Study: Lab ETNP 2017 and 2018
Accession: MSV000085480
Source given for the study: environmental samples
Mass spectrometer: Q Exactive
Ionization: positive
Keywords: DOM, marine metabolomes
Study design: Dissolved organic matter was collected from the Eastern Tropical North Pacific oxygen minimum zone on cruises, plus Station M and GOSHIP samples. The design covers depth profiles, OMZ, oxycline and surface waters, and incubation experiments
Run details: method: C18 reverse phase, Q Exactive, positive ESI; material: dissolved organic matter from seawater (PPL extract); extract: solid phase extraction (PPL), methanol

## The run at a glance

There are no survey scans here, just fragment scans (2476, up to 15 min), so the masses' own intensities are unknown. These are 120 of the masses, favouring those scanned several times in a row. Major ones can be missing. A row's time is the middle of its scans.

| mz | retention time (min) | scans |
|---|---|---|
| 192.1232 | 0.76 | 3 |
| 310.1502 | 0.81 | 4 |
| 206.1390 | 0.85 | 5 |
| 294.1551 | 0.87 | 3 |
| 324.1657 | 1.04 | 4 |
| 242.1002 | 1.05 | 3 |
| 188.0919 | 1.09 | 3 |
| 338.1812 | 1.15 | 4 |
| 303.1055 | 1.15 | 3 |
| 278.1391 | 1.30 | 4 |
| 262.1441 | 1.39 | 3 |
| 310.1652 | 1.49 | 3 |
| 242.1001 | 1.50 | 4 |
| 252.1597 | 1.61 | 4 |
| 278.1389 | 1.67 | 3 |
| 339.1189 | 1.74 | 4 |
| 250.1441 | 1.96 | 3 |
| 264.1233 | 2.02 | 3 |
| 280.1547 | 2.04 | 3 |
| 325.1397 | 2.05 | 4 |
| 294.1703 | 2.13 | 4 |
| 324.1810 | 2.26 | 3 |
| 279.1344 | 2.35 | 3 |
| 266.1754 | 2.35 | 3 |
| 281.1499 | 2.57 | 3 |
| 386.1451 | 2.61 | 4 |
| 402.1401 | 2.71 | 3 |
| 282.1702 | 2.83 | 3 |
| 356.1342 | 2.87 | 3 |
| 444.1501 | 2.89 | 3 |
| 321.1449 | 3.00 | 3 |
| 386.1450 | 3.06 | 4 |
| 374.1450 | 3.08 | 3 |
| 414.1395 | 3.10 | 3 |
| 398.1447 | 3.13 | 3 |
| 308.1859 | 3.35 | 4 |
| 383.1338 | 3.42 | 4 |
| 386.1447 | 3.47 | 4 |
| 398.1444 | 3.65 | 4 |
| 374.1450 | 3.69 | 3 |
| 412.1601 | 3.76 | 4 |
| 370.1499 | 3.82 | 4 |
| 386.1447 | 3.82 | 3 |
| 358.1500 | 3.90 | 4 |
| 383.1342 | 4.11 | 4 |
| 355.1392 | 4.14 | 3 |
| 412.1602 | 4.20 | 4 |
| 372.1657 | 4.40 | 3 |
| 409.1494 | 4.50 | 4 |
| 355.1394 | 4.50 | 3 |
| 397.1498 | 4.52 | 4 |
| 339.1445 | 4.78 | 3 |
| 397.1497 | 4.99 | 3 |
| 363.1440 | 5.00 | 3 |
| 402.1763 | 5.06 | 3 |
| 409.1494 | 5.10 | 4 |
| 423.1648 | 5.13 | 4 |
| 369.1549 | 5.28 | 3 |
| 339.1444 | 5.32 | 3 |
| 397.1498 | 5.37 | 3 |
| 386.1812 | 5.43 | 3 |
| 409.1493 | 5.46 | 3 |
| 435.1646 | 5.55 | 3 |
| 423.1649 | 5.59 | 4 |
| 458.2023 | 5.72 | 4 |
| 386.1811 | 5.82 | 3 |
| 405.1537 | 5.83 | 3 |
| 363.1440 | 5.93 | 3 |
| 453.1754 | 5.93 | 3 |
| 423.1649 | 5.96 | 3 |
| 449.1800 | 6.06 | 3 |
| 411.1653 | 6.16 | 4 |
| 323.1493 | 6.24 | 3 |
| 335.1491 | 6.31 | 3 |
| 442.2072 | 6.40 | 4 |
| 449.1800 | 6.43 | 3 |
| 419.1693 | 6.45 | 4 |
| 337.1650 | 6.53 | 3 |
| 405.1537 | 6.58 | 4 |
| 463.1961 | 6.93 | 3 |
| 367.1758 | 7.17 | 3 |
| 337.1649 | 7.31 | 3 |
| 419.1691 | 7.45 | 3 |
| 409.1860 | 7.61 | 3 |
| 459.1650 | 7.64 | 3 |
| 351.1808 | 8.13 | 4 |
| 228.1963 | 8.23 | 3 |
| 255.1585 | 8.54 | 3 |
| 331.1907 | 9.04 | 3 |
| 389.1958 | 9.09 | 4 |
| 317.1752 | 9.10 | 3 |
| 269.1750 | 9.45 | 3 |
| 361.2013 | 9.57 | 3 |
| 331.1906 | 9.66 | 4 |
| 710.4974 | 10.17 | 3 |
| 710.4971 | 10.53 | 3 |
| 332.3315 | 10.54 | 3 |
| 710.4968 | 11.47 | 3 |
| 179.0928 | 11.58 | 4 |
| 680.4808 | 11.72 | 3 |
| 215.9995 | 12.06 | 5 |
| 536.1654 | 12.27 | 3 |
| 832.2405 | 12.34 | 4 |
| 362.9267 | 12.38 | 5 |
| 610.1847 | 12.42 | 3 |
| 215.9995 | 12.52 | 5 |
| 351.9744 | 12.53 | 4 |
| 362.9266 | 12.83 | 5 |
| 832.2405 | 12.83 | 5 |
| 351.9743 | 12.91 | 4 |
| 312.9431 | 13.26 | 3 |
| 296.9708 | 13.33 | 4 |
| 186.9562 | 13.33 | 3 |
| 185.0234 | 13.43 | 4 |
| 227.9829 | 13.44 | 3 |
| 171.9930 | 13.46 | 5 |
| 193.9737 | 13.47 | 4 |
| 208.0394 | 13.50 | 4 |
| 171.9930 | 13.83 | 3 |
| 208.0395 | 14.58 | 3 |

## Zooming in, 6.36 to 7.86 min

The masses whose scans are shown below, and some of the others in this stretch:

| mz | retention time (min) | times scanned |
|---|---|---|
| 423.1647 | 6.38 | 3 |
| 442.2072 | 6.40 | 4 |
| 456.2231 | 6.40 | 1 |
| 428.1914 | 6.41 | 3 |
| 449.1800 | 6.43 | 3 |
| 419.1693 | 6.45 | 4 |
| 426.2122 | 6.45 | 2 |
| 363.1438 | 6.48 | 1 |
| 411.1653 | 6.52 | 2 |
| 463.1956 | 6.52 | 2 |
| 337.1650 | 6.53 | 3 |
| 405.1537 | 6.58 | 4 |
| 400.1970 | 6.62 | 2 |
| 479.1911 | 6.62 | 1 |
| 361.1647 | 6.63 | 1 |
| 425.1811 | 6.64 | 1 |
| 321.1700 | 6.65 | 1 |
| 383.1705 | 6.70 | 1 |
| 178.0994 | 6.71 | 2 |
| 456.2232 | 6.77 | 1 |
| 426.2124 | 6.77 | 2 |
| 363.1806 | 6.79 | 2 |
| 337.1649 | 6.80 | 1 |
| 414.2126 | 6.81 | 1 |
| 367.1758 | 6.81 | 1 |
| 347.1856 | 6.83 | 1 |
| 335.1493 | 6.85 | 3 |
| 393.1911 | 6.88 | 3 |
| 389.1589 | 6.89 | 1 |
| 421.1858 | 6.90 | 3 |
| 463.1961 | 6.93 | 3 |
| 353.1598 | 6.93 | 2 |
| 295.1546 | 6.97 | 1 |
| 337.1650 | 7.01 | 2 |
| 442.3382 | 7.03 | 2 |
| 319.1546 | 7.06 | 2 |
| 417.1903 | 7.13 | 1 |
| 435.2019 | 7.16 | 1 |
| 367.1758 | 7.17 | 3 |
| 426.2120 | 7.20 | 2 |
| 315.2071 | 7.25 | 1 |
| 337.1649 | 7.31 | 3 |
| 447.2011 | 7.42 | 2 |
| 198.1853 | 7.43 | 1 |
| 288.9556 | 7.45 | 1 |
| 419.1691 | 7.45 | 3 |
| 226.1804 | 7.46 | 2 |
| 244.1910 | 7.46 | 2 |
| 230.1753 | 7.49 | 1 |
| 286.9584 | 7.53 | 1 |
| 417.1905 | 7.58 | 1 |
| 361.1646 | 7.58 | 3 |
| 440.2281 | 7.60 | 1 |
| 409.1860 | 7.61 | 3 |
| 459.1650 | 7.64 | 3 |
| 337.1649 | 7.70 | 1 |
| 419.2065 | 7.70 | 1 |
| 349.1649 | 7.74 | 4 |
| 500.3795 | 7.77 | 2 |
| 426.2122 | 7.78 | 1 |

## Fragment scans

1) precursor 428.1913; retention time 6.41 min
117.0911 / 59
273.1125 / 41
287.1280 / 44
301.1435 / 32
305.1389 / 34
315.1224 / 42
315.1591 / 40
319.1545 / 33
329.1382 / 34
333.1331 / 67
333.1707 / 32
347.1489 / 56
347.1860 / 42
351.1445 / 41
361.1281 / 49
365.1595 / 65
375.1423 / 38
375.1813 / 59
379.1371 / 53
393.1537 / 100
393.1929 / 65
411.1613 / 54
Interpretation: C20H30NO9+; most likely C20H26O9 as [M+NH4]+. No structure assigned.

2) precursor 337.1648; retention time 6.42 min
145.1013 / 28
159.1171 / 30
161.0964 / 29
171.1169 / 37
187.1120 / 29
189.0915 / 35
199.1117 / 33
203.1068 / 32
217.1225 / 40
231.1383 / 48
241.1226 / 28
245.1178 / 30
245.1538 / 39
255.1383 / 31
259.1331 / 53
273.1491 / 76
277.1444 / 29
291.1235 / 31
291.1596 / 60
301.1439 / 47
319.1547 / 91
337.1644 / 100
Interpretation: C18H25O6+; most likely C18H24O6 as [M+H]+. No structure assigned.

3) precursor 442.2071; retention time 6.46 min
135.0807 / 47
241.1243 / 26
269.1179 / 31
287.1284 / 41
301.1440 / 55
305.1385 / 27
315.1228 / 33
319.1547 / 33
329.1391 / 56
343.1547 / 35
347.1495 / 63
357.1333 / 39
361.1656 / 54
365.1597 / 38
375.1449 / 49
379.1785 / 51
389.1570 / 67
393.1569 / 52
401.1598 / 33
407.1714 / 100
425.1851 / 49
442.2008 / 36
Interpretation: Composition C21H32NO9+; not identified further.

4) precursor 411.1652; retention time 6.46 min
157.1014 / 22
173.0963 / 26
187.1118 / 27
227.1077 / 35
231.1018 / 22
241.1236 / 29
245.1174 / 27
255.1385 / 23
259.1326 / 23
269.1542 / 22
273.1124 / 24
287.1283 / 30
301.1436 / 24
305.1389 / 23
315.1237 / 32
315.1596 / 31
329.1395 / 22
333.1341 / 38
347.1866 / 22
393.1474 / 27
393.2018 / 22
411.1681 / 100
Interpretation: C20H27O9+; most likely C20H26O9 as [M+H]+. No structure assigned.

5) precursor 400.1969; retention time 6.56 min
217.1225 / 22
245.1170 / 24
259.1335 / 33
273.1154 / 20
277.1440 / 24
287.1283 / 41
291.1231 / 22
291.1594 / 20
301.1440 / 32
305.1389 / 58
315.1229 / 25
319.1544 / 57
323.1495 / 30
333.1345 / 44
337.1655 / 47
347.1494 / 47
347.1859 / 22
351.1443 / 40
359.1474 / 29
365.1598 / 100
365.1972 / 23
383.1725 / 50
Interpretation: C19H30NO8+; most likely C19H26O8 as [M+NH4]+. No structure assigned.

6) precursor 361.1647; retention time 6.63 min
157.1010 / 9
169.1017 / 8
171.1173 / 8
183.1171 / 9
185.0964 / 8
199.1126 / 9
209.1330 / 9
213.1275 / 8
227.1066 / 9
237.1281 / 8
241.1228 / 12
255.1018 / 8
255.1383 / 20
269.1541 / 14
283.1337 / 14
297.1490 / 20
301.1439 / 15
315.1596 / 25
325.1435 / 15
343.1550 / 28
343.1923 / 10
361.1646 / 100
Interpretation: Composition C20H25O6+; not identified further.

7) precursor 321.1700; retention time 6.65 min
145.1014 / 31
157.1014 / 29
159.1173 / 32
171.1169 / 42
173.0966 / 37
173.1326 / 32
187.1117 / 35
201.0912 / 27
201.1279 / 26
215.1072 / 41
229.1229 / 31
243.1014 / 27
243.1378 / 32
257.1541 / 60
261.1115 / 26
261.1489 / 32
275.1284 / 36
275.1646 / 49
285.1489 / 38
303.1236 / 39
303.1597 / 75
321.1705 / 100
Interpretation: C18H25O5+; most likely C18H24O5 as [M+H]+. No structure assigned.

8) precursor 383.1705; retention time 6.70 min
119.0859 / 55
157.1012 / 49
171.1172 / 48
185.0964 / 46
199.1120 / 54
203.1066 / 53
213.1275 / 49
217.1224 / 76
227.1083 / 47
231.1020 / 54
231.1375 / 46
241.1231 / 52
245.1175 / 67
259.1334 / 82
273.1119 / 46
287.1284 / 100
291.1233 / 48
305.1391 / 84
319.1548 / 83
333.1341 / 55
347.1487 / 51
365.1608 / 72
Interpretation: Comes out with scan 5, and the two masses fit one molecule, C19H26O8, as [M+NH4]+ there and [M+H]+ here. So this ion is probably C19H27O8+.

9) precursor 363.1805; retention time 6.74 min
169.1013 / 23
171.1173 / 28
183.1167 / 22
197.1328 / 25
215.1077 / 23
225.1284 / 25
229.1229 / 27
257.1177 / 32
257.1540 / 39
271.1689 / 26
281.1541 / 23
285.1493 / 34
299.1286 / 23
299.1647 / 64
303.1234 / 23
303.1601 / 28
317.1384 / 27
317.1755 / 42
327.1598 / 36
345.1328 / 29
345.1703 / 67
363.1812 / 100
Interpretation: Composition C20H27O6+; not identified further.

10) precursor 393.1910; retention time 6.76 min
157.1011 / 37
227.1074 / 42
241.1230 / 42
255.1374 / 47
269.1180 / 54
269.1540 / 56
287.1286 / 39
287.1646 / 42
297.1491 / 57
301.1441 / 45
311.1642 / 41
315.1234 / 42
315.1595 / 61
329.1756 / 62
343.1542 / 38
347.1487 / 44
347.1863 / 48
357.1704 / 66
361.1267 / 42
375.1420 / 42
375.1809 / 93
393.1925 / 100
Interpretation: C21H29O7+; most likely C21H28O7 as [M+H]+. No structure assigned.

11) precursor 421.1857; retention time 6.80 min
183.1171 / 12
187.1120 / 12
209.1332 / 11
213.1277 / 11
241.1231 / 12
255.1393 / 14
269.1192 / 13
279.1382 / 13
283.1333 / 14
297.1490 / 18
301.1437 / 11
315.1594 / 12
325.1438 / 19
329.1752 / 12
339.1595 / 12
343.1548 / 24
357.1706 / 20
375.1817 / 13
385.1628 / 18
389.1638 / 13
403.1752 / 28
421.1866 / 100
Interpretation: Composition C22H29O8+; not identified further.

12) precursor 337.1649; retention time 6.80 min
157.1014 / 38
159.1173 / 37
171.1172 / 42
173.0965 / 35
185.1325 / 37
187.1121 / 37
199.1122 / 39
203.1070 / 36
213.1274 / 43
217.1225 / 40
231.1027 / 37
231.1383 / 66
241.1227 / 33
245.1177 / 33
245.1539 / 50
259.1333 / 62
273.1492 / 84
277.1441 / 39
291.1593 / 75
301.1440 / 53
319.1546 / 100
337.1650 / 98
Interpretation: C18H25O6+; most likely C18H24O6 as [M+H]+. No structure assigned.

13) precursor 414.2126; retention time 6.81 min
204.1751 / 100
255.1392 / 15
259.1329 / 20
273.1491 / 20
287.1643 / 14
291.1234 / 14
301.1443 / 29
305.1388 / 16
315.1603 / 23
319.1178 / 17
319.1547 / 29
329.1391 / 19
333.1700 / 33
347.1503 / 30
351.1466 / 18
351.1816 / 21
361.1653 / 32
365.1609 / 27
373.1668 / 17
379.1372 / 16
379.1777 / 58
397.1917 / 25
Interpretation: Composition C20H32NO8+; not identified further.

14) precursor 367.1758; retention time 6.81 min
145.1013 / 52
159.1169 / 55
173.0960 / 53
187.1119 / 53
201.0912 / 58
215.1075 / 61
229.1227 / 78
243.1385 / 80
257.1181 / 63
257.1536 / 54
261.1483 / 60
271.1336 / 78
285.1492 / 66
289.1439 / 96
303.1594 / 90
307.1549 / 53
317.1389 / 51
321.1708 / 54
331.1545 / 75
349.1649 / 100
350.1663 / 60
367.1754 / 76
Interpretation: C19H27O7+; most likely C19H26O7 as [M+H]+. No structure assigned.

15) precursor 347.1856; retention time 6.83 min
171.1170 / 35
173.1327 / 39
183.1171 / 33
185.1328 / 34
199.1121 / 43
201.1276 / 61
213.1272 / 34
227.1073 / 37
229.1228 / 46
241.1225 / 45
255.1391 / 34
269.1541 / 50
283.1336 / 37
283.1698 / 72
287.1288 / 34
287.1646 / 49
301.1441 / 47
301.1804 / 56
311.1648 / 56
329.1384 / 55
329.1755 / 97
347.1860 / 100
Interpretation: Composition C20H27O5+; not identified further. May be an in-source fragment.

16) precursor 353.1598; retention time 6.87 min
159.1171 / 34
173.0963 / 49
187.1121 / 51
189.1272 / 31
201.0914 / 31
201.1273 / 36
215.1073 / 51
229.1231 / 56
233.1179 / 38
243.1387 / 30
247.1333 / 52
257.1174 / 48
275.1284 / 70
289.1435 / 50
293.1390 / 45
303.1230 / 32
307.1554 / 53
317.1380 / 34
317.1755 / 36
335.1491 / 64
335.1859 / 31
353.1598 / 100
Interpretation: C18H25O7+; most likely C18H24O7 as [M+H]+. No structure assigned.

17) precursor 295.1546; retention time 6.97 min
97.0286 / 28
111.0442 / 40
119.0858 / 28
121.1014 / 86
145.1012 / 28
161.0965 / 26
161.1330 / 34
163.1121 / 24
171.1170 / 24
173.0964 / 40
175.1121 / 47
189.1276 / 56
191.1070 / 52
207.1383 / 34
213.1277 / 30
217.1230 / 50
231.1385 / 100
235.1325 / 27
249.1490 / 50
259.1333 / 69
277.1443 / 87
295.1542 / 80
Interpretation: C16H23O5+; most likely C16H22O5 as [M+H]+. No structure assigned.

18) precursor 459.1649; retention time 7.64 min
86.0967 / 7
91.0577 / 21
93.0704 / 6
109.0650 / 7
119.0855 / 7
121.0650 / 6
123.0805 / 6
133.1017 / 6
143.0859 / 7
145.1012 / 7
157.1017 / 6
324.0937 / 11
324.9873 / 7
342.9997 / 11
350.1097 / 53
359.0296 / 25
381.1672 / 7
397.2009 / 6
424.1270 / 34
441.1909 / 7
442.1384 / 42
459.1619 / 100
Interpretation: Mass differences fit NH3 to 442.1384, H2O + NH3 to 424.1270. By mass alone: 145.1012 C11H13+, 143.0859 C11H11+, 119.0855 C9H11+, 109.0650 C7H9O+, 86.0967 C5H12N+. Tentative formulas, best first: C16H31N2O11S+ 0.27.

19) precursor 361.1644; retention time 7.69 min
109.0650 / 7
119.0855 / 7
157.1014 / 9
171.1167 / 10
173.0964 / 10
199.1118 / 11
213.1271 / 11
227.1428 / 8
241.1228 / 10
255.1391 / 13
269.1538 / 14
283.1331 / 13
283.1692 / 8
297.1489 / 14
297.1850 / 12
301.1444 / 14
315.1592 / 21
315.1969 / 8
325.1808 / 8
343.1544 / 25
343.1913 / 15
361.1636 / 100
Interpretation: Mass differences fit H2O to 343.1544, CH2O2 to 315.1592, C2H4O2 to 301.1444, CH2O2 + H2O to 297.1489. C20H25O6+; most likely C20H24O6 as [M+H]+. No structure assigned.

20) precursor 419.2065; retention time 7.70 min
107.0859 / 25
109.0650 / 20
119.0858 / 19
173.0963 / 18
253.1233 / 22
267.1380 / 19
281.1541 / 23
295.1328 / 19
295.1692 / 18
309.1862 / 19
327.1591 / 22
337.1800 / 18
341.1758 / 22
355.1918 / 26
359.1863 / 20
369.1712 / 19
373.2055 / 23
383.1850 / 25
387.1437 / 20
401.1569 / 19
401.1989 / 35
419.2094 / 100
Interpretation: Mass differences fit 2 H2O to 383.1850, C2H4O2 to 359.1863, CH2O2 + H2O to 355.1918. Composition C23H31O7+; not identified further.

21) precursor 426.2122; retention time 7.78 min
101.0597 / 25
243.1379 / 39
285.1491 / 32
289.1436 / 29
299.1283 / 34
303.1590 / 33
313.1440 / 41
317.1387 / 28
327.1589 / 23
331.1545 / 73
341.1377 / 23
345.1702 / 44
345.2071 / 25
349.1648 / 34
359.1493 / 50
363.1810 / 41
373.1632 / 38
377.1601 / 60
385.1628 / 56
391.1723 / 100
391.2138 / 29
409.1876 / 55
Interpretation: C21H32NO8+; most likely C21H28O8 as [M+NH4]+. No structure assigned.

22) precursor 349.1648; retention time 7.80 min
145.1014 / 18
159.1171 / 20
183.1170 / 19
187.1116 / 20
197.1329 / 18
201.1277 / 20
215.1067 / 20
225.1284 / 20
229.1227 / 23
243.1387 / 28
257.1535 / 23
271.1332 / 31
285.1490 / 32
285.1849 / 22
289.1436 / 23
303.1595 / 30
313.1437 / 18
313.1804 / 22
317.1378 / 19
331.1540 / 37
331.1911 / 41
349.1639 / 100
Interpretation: Mass differences fit H2O to 331.1540, CH2O2 to 303.1595, C2H4O2 to 289.1436, CH2O2 + H2O to 285.1490. C19H25O6+; most likely C19H24O6 as [M+H]+. No structure assigned.

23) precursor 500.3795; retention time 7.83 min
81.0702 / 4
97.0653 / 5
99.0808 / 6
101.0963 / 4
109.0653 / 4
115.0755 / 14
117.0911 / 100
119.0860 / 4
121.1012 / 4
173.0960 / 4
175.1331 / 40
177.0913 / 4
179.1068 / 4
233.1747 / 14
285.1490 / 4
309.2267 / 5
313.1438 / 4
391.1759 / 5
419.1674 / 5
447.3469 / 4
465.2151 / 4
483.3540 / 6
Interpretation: Likely PPG (8), CC(O)COC(C)COC(C)COC(C)COC(C)COC(C)COC(C)COC(C)CO (C24H50O9, [M+NH4]+).
Possible structures for C24H50O9 [M+NH4]+ (probability):
  73% PPG (8), CC(O)COC(C)COC(C)COC(C)COC(C)COC(C)COC(C)COC(C)CO
  5% OCCCOCCCOCCCOCCCOCCCOCCCOCCCOCCCO
  4% CC(O)COC(C)COC(C)COC(C)COCC(C)OCC(C)OCC(C)OCC(C)O
  18% something else

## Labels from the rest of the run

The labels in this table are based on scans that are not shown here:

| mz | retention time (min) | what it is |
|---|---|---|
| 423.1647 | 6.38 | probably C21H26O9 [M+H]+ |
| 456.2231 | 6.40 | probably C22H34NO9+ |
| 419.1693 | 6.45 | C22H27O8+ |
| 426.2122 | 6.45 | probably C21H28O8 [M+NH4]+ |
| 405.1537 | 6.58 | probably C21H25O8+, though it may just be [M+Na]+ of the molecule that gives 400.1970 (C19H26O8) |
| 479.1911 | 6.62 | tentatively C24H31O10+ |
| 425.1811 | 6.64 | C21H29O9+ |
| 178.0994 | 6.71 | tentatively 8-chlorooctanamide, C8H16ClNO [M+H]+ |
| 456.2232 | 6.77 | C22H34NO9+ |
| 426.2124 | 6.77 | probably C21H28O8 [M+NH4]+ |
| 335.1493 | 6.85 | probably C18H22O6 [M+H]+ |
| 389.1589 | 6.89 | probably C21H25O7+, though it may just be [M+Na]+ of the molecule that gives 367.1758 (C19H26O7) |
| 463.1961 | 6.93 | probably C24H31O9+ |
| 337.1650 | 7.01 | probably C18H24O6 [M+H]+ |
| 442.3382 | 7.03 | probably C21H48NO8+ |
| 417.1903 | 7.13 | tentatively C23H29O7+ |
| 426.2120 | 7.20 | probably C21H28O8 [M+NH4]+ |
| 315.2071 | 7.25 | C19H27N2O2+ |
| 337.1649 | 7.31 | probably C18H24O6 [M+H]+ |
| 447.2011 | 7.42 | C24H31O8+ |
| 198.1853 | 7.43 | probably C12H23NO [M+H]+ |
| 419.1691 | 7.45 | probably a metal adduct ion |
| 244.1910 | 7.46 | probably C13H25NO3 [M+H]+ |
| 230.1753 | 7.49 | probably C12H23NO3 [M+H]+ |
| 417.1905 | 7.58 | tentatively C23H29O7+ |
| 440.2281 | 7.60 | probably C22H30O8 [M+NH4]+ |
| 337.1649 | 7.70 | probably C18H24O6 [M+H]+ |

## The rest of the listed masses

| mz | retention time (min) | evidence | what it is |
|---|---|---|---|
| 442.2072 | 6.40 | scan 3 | C21H32NO9+ |
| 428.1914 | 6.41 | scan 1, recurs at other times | probably C20H26O9 [M+NH4]+ (perhaps background, or a peak's tail) |
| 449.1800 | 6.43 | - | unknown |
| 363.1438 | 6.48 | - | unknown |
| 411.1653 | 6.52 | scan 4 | probably C20H26O9 [M+H]+ |
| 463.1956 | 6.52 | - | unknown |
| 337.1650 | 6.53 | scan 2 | probably C18H24O6 [M+H]+ |
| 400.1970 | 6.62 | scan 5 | probably C19H26O8 [M+NH4]+ |
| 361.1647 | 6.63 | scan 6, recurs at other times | C20H25O6+ (perhaps background, or a peak's tail) |
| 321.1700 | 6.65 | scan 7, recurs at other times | probably C18H24O5 [M+H]+ (perhaps background, or a peak's tail) |
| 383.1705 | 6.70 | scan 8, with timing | probably [M+H]+ of the molecule that gives 400.1970 (C19H26O8) |
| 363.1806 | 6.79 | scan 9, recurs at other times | C20H27O6+ (perhaps background, or a peak's tail) |
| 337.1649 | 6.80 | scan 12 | probably C18H24O6 [M+H]+ |
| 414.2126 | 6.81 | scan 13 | C20H32NO8+ |
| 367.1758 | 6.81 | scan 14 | probably C19H26O7 [M+H]+ |
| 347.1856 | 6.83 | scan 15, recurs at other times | C20H27O5+ (perhaps background, or a peak's tail) |
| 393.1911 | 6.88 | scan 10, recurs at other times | probably C21H28O7 [M+H]+ (perhaps background, or a peak's tail) |
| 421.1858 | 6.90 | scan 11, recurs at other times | C22H29O8+ (perhaps background, or a peak's tail) |
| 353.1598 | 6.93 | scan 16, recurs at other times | probably C18H24O7 [M+H]+ (perhaps background, or a peak's tail) |
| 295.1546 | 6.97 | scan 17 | probably C16H22O5 [M+H]+ |
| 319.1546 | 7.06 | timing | probably [M+H-H2O]+ of the molecule that gives 337.1650 (C18H24O6) |
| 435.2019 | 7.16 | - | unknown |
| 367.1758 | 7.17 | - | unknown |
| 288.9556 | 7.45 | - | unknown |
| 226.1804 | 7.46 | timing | probably [M+H-H2O]+ of the molecule that gives 244.1910 (C13H25NO3) |
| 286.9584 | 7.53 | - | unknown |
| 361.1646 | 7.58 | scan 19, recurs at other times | probably C20H24O6 [M+H]+ (perhaps background, or a peak's tail) |
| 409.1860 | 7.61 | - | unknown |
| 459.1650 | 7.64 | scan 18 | unknown |
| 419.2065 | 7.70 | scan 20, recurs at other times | C23H31O7+ (perhaps background, or a peak's tail) |
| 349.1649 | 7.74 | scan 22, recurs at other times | probably C19H24O6 [M+H]+ (perhaps background, or a peak's tail) |
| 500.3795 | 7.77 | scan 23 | likely PPG (8), C24H50O9 [M+NH4]+, usually a lab contaminant |
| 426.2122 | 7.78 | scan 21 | probably C21H28O8 [M+NH4]+ |

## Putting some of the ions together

- At 6.62 min, 2 masses probably come from one molecule, C19H26O8: 400.1970 [M+NH4]+ and 383.1705 [M+H]+.
- At 7.01 min, 2 masses probably come from one molecule, C18H24O6: 337.1650 [M+H]+ and 319.1546 [M+H-H2O]+.
- At 7.46 min, 2 masses probably come from one molecule, C13H25NO3: 244.1910 [M+H]+ and 226.1804 [M+H-H2O]+.